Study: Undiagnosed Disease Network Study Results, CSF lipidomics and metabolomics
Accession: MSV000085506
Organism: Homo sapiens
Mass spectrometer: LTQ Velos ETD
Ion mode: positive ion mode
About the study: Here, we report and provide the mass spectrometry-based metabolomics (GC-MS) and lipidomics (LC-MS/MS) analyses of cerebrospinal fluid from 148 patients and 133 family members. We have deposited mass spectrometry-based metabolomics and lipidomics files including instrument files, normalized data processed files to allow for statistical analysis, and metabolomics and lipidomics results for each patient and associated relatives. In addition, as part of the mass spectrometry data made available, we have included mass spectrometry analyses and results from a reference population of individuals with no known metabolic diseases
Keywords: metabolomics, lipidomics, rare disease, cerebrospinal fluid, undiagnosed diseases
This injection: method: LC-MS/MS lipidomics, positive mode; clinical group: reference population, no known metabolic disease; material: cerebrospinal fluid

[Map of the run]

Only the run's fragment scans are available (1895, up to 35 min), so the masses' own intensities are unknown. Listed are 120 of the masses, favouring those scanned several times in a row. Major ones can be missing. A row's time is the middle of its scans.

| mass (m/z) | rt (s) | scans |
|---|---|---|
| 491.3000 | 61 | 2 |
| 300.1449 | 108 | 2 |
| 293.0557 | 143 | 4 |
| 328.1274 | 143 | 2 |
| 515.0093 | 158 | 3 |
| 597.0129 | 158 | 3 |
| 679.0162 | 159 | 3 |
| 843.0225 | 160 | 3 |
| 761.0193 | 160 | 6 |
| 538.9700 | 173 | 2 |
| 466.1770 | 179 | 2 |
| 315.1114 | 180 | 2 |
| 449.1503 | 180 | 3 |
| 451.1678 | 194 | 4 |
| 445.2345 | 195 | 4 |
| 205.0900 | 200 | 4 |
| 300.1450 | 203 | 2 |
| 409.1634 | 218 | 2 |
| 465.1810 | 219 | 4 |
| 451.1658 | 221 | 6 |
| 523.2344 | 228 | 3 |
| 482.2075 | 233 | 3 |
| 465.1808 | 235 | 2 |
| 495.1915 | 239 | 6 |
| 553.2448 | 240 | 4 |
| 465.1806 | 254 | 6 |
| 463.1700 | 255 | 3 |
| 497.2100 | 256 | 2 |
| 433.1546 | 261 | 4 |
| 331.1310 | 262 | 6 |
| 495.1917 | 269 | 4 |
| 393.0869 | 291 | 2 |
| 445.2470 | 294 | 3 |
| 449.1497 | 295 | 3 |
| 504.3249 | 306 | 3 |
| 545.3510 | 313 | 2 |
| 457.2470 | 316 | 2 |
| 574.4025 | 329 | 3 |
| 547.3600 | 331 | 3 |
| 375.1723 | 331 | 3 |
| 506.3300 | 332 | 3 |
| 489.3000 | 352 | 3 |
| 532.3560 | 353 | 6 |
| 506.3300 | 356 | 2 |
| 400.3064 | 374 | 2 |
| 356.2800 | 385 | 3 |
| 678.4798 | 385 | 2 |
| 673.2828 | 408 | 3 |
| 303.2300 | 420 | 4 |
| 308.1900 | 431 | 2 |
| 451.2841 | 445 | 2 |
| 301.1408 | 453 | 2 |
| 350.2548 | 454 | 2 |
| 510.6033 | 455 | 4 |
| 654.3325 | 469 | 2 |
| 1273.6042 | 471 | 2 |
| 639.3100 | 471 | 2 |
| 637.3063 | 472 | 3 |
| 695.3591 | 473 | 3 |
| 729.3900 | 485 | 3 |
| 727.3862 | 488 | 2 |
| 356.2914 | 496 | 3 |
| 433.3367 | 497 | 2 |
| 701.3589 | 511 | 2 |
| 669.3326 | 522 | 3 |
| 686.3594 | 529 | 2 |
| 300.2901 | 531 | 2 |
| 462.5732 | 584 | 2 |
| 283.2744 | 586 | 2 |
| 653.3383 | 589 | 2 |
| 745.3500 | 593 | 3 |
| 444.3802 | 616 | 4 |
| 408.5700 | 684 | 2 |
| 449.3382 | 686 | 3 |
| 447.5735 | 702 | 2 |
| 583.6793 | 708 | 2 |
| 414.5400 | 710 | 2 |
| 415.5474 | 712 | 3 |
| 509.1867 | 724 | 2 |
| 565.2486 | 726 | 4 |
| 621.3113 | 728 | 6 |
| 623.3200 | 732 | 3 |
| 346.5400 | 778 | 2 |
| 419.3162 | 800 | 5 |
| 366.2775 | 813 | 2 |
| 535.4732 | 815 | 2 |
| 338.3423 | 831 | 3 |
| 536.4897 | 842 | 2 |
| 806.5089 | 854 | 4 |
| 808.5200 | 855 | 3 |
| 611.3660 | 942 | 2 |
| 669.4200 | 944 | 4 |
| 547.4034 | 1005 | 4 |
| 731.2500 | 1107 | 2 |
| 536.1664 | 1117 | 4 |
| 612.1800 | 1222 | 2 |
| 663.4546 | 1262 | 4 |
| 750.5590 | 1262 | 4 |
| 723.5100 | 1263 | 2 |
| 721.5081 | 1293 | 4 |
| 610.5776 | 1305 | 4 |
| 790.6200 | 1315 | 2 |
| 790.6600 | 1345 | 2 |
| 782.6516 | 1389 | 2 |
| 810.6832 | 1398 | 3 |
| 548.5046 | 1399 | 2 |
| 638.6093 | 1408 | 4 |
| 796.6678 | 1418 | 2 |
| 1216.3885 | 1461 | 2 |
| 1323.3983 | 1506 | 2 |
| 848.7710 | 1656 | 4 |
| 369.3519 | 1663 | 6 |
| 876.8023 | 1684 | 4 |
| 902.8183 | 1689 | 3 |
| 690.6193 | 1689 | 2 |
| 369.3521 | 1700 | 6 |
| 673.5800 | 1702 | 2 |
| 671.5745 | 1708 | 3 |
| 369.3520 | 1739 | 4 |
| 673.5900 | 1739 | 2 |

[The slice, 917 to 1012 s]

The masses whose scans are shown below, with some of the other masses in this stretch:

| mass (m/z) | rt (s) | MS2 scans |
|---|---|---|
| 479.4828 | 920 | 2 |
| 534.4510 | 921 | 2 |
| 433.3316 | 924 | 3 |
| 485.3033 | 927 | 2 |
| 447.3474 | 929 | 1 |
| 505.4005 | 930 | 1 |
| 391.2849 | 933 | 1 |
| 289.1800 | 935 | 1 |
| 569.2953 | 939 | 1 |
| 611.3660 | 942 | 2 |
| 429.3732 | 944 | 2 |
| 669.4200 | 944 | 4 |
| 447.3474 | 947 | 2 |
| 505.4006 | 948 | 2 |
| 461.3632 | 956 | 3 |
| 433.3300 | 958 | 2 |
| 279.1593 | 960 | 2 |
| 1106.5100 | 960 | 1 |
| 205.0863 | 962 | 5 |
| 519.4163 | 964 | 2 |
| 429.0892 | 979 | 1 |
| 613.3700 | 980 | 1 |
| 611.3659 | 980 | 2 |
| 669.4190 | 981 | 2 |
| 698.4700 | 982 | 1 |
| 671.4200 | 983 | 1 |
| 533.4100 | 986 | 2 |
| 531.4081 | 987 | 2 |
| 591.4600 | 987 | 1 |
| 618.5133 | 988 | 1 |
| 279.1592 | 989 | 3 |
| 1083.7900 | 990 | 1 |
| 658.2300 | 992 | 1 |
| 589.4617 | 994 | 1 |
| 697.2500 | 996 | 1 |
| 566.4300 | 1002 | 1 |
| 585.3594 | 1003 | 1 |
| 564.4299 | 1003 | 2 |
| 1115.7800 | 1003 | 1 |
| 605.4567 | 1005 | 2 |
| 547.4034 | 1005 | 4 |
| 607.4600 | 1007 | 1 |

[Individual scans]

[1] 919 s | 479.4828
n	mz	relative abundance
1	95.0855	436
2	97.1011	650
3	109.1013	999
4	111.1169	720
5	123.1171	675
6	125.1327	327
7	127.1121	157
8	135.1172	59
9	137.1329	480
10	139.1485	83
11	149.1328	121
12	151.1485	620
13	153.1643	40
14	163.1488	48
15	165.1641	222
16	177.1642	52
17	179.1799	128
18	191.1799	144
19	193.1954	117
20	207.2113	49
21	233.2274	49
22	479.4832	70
Tentatively the lipid FA 32:1 (C32H62O2, [M+H]+). A better scan would help confirm this.
Peak formulas, by exact mass: 95.0855 C7H11+; 97.1011 C7H13+; 109.1013 C8H13+; 111.1169 C8H15+; 123.1171 C9H15+; 125.1327 C9H17+; 127.1121 C8H15O+; 135.1172 C10H15+; 137.1329 C10H17+; 139.1485 C10H19+; 149.1328 C11H17+; 151.1485 C11H19+; 153.1643 C11H21+; 163.1488 C12H19+; 165.1641 C12H21+; 177.1642 C13H21+; 179.1799 C13H23+; 191.1799 C14H23+; 193.1954 C14H25+; 207.2113 C15H27+; 233.2274 C17H29+; 479.4832 C32H63O2+ (precursor)

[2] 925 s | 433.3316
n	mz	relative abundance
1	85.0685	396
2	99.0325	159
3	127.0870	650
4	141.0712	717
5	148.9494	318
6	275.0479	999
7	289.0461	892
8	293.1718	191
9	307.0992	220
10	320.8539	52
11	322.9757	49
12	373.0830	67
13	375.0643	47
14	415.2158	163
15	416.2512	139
Ion formula probably C27H45O4+. A better scan would help confirm this. Much of the strong signal is not assigned to this ion.

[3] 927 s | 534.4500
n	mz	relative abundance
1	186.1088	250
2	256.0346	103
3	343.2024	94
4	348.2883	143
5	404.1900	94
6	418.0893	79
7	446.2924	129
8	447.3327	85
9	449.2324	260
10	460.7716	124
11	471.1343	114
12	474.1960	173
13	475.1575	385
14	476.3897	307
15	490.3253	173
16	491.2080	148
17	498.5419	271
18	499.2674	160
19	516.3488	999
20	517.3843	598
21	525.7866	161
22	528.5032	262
Ion formula probably C33H60NO4+. A better scan would help confirm this. Much of the strong signal is not assigned to this ion.

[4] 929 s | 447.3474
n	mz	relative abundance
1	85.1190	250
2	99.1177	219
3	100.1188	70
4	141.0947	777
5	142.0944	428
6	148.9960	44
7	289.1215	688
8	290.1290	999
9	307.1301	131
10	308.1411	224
Ion formula probably C28H47O4+. Much of the strong signal is not assigned to this ion.

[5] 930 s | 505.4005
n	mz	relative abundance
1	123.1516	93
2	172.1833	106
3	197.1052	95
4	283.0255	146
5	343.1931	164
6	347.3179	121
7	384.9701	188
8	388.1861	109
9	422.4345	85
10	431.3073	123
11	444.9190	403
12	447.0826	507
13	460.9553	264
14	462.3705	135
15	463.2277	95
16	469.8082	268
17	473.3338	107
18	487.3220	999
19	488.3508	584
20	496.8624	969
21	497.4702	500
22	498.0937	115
Ion formula probably C30H53N2O4+. A better scan would help confirm this. Much of the strong signal is not assigned to this ion.

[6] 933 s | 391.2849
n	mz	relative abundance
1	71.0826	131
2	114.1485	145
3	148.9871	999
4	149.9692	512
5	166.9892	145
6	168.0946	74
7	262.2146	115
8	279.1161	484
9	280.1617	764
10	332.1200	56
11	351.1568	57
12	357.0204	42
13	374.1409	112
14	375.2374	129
Ion formula probably C24H39O4+. A better scan would help confirm this. Much of the strong signal is not assigned to this ion.

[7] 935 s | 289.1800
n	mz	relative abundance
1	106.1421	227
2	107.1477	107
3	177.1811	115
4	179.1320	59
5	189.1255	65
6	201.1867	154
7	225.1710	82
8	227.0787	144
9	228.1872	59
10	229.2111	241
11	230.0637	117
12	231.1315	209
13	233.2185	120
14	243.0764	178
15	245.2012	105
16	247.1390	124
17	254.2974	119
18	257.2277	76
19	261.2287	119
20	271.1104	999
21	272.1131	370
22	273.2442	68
Ion formula probably C18H25O3+. Much of the strong signal is not assigned to this ion.

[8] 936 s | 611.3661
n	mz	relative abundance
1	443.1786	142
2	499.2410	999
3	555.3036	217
Ion formula probably C40H52O3P+.
Peak formulas, by exact mass: 443.1786 C28H28O3P+; 499.2410 C32H36O3P+; 555.3036 C36H44O3P+ (C4H8 lost)
Possible structures for C40H51O3P [M+H]+ (probability): 0.10 CC(C)(C)c1ccc(OP(Oc2ccc(-c3ccccc3)cc2)Oc2ccc(C(C)(C)C)cc2C(C)(C)C)c(C(C)(C)C)c1 (in silico); 0.90 other

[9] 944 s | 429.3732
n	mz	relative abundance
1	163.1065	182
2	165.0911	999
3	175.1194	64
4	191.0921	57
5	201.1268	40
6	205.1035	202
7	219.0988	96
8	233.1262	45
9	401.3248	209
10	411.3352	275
Ion formula probably C29H49O2+.
Peak formulas, by exact mass: 165.0911 C10H13O2+; 201.1268 C14H17O+

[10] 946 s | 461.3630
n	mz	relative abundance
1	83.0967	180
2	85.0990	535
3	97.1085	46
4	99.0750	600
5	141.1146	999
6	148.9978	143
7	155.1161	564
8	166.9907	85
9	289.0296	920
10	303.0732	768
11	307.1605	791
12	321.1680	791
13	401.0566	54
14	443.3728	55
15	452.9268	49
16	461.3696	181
Ion formula probably C29H49O4+. A better scan would help confirm this. Much of the strong signal is not assigned to this ion.

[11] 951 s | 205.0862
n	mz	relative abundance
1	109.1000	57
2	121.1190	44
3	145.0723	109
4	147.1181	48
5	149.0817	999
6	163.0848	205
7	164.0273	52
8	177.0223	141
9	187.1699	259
The ion is C12H13O3+. A better scan would help confirm this. Much of the strong signal is not assigned to this ion.

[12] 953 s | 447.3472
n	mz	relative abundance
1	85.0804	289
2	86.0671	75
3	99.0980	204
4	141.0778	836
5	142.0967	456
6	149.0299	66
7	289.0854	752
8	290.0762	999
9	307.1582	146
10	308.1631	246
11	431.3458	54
Ion formula probably C28H47O4+. A better scan would help confirm this. Much of the strong signal is not assigned to this ion.

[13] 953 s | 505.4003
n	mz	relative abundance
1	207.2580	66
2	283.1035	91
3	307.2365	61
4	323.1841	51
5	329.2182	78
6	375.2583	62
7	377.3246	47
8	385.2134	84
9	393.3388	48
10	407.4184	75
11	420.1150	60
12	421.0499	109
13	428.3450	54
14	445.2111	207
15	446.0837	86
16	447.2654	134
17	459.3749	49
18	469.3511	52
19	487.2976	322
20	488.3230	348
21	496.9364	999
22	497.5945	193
Ion formula probably C30H53N2O4+. A better scan would help confirm this. Much of the strong signal is not assigned to this ion.

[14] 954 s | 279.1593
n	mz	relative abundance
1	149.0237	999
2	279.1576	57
Likely formula C16H22O4 ([M+H]+, ion C16H23O4+).
Peak formulas, by exact mass: 149.0237 C8H5O3+; 279.1576 C16H23O4+ (precursor)
Possible structures for C16H22O4 [M+H]+ (probability): 0.30 Dibutyl phthalate, CCCCOC(=O)c1ccccc1C(=O)OCCCC; 0.05 Diisobutyl phthalate, CC(C)COC(=O)c1ccccc1C(=O)OCC(C)C; 0.05 Octyl hydrogen phthalate, CCCCCCCCOC(=O)c1ccccc1C(=O)O; 0.60 other

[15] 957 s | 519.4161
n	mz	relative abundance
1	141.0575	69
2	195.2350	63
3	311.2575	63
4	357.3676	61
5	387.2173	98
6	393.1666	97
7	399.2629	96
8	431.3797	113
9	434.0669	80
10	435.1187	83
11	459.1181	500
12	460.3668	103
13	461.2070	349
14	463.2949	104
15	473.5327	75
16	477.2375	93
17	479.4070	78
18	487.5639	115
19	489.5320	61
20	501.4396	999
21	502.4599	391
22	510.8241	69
Ion formula probably C31H55N2O4+. A better scan would help confirm this. Much of the strong signal is not assigned to this ion.

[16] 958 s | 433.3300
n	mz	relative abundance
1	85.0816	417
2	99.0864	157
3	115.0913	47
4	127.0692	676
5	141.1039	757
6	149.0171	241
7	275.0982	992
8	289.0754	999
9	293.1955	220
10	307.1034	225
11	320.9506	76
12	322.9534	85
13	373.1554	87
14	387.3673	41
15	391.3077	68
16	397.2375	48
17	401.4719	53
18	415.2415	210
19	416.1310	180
Ion formula probably C27H45O4+. A better scan would help confirm this. Much of the strong signal is not assigned to this ion.

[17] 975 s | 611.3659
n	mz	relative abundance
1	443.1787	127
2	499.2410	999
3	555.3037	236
Ion formula probably C40H52O3P+.
Peak formulas, by exact mass: 443.1787 C28H28O3P+; 499.2410 C32H36O3P+; 555.3037 C36H44O3P+ (C4H8 lost)
Possible structures for C40H51O3P [M+H]+ (probability): 0.10 CC(C)(C)c1ccc(OP(Oc2ccc(-c3ccccc3)cc2)Oc2ccc(C(C)(C)C)cc2C(C)(C)C)c(C(C)(C)C)c1 (in silico); 0.90 other

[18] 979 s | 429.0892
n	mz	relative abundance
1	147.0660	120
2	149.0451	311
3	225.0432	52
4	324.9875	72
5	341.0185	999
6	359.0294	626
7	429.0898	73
Reads as siloxane background ion.

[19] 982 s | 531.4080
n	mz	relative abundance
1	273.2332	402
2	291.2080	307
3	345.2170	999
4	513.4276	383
The ion is C30H59O5S+. A better scan would help confirm this. Much of the strong signal is not assigned to this ion.

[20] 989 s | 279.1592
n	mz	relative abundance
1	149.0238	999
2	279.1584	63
Likely formula C16H22O4 ([M+H]+, ion C16H23O4+). Class: Benzene and substituted derivatives.
Peak formulas, by exact mass: 149.0238 C8H5O3+; 279.1584 C16H23O4+ (precursor)

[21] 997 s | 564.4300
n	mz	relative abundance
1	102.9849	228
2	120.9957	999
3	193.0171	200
Likely formula C30H58O6S ([M+NH4]+, ion C30H62NO6S+).
Peak formulas, by exact mass: 102.9849 C3H3O2S+; 120.9957 C3H5O3S+; 193.0171 C6H9O5S+
Possible structures for C30H58O6S [M+NH4]+ (probability): 0.46 Propanoic acid, 3,3'-sulfonylbis-, didodecyl ester, CCCCCCCCCCCCOC(=O)CCS(=O)(=O)CCC(=O)OCCCCCCCCCCCC; 0.54 other

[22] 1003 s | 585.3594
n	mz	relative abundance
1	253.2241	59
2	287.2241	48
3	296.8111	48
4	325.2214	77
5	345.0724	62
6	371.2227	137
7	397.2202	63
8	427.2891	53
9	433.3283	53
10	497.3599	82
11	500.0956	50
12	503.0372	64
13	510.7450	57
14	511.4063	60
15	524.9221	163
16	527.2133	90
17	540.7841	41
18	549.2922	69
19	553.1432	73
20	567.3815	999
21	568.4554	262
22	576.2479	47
Elutes with scan 21, and the two masses fit one molecule, C30H58O6S, as [M+NH4]+ there and [M+K]+ here. The ion is then C30H58KO6S+.

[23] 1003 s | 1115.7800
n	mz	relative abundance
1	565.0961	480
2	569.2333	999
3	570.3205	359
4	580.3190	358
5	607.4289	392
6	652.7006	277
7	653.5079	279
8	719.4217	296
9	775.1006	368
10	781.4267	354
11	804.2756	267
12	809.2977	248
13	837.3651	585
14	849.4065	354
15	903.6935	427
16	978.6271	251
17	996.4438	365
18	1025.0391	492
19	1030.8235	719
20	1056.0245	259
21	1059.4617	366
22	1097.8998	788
Ion formula probably C60H116NaO12S2+. Another ion of the same compound would help confirm this. Much of the strong signal is not assigned to this ion.

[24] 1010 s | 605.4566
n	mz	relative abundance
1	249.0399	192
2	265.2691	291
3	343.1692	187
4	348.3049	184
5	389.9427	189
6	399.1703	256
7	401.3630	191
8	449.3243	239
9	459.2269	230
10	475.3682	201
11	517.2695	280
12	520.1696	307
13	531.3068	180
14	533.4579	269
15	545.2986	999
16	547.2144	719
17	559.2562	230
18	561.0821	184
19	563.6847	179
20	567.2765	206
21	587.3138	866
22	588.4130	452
Ion formula probably C40H61O4+. A better scan would help confirm this.

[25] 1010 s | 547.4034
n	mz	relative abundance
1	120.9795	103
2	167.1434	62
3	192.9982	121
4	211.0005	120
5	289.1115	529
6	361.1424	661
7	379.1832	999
This mass peaks at the same time as that of scan 21, and together they fit one molecule, C30H58O6S, as [M+NH4]+ there and [M+H]+ here. The ion is then C30H59O6S+.

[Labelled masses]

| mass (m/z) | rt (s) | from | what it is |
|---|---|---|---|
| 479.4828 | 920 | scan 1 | tentatively FA 32:1, C32H62O2 [M+H]+ |
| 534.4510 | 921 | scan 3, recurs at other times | tentatively C33H60NO4+ (the spectrum may be mixed) (perhaps background, or a peak's tail) |
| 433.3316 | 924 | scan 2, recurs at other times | tentatively C27H45O4+ (the spectrum may be mixed) (perhaps background, or a peak's tail) |
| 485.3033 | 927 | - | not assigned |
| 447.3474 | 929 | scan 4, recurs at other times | tentatively C28H47O4+ (the spectrum may be mixed) (perhaps background, or a peak's tail) |
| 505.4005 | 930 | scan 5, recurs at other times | tentatively C30H53N2O4+ (the spectrum may be mixed) (perhaps background, or a peak's tail) |
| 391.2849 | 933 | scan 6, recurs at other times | tentatively C24H39O4+ (the spectrum may be mixed) (perhaps background, or a peak's tail) |
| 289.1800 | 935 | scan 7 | tentatively C18H25O3+ (the spectrum may be mixed) |
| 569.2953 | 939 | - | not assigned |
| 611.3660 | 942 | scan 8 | tentatively C40H52O3P+ |
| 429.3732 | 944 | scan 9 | tentatively C29H49O2+ |
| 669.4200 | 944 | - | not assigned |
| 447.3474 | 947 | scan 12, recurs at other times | tentatively C28H47O4+ (the spectrum may be mixed) (perhaps background, or a peak's tail) |
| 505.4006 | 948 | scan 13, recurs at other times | tentatively C30H53N2O4+ (the spectrum may be mixed) (perhaps background, or a peak's tail) |
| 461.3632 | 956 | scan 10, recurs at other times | tentatively C29H49O4+ (the spectrum may be mixed) (perhaps background, or a peak's tail) |
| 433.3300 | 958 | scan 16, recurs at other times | tentatively C27H45O4+ (the spectrum may be mixed) (perhaps background, or a peak's tail) |
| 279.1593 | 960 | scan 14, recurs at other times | probably C16H22O4 [M+H]+ (perhaps background, or a peak's tail) |
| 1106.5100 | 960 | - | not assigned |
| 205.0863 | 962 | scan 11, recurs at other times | probably C12H13O3+ (the spectrum may be mixed) (perhaps background, or a peak's tail) |
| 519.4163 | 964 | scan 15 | tentatively C31H55N2O4+ (the spectrum may be mixed) |
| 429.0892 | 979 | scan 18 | probably a siloxane background ion |
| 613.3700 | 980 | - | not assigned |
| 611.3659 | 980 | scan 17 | tentatively C40H52O3P+ |
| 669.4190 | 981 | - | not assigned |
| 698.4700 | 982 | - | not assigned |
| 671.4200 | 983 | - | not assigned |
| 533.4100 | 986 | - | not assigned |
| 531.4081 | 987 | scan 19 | probably C30H59O5S+ (the spectrum may be mixed) |
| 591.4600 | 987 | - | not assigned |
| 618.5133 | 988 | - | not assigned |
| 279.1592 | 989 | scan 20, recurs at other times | probably C16H22O4 [M+H]+ (perhaps background, or a peak's tail) |
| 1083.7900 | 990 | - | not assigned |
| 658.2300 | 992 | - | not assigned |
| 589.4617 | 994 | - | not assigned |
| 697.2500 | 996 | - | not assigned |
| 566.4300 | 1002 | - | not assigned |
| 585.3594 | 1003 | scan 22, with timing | probably [M+K]+ of the molecule that gives 564.4299 (C30H58O6S) |
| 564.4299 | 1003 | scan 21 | probably C30H58O6S [M+NH4]+ |
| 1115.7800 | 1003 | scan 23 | tentatively C60H116NaO12S2+ (the spectrum may be mixed) |
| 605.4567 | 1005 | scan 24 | tentatively C40H61O4+ |
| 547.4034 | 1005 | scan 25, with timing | probably [M+H]+ of the molecule that gives 564.4299 (C30H58O6S) |
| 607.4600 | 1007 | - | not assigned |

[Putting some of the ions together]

- At 1003 s, 3 masses probably come from one molecule, C30H58O6S: 564.4299 [M+NH4]+, 547.4034 [M+H]+ and 585.3594 [M+K]+.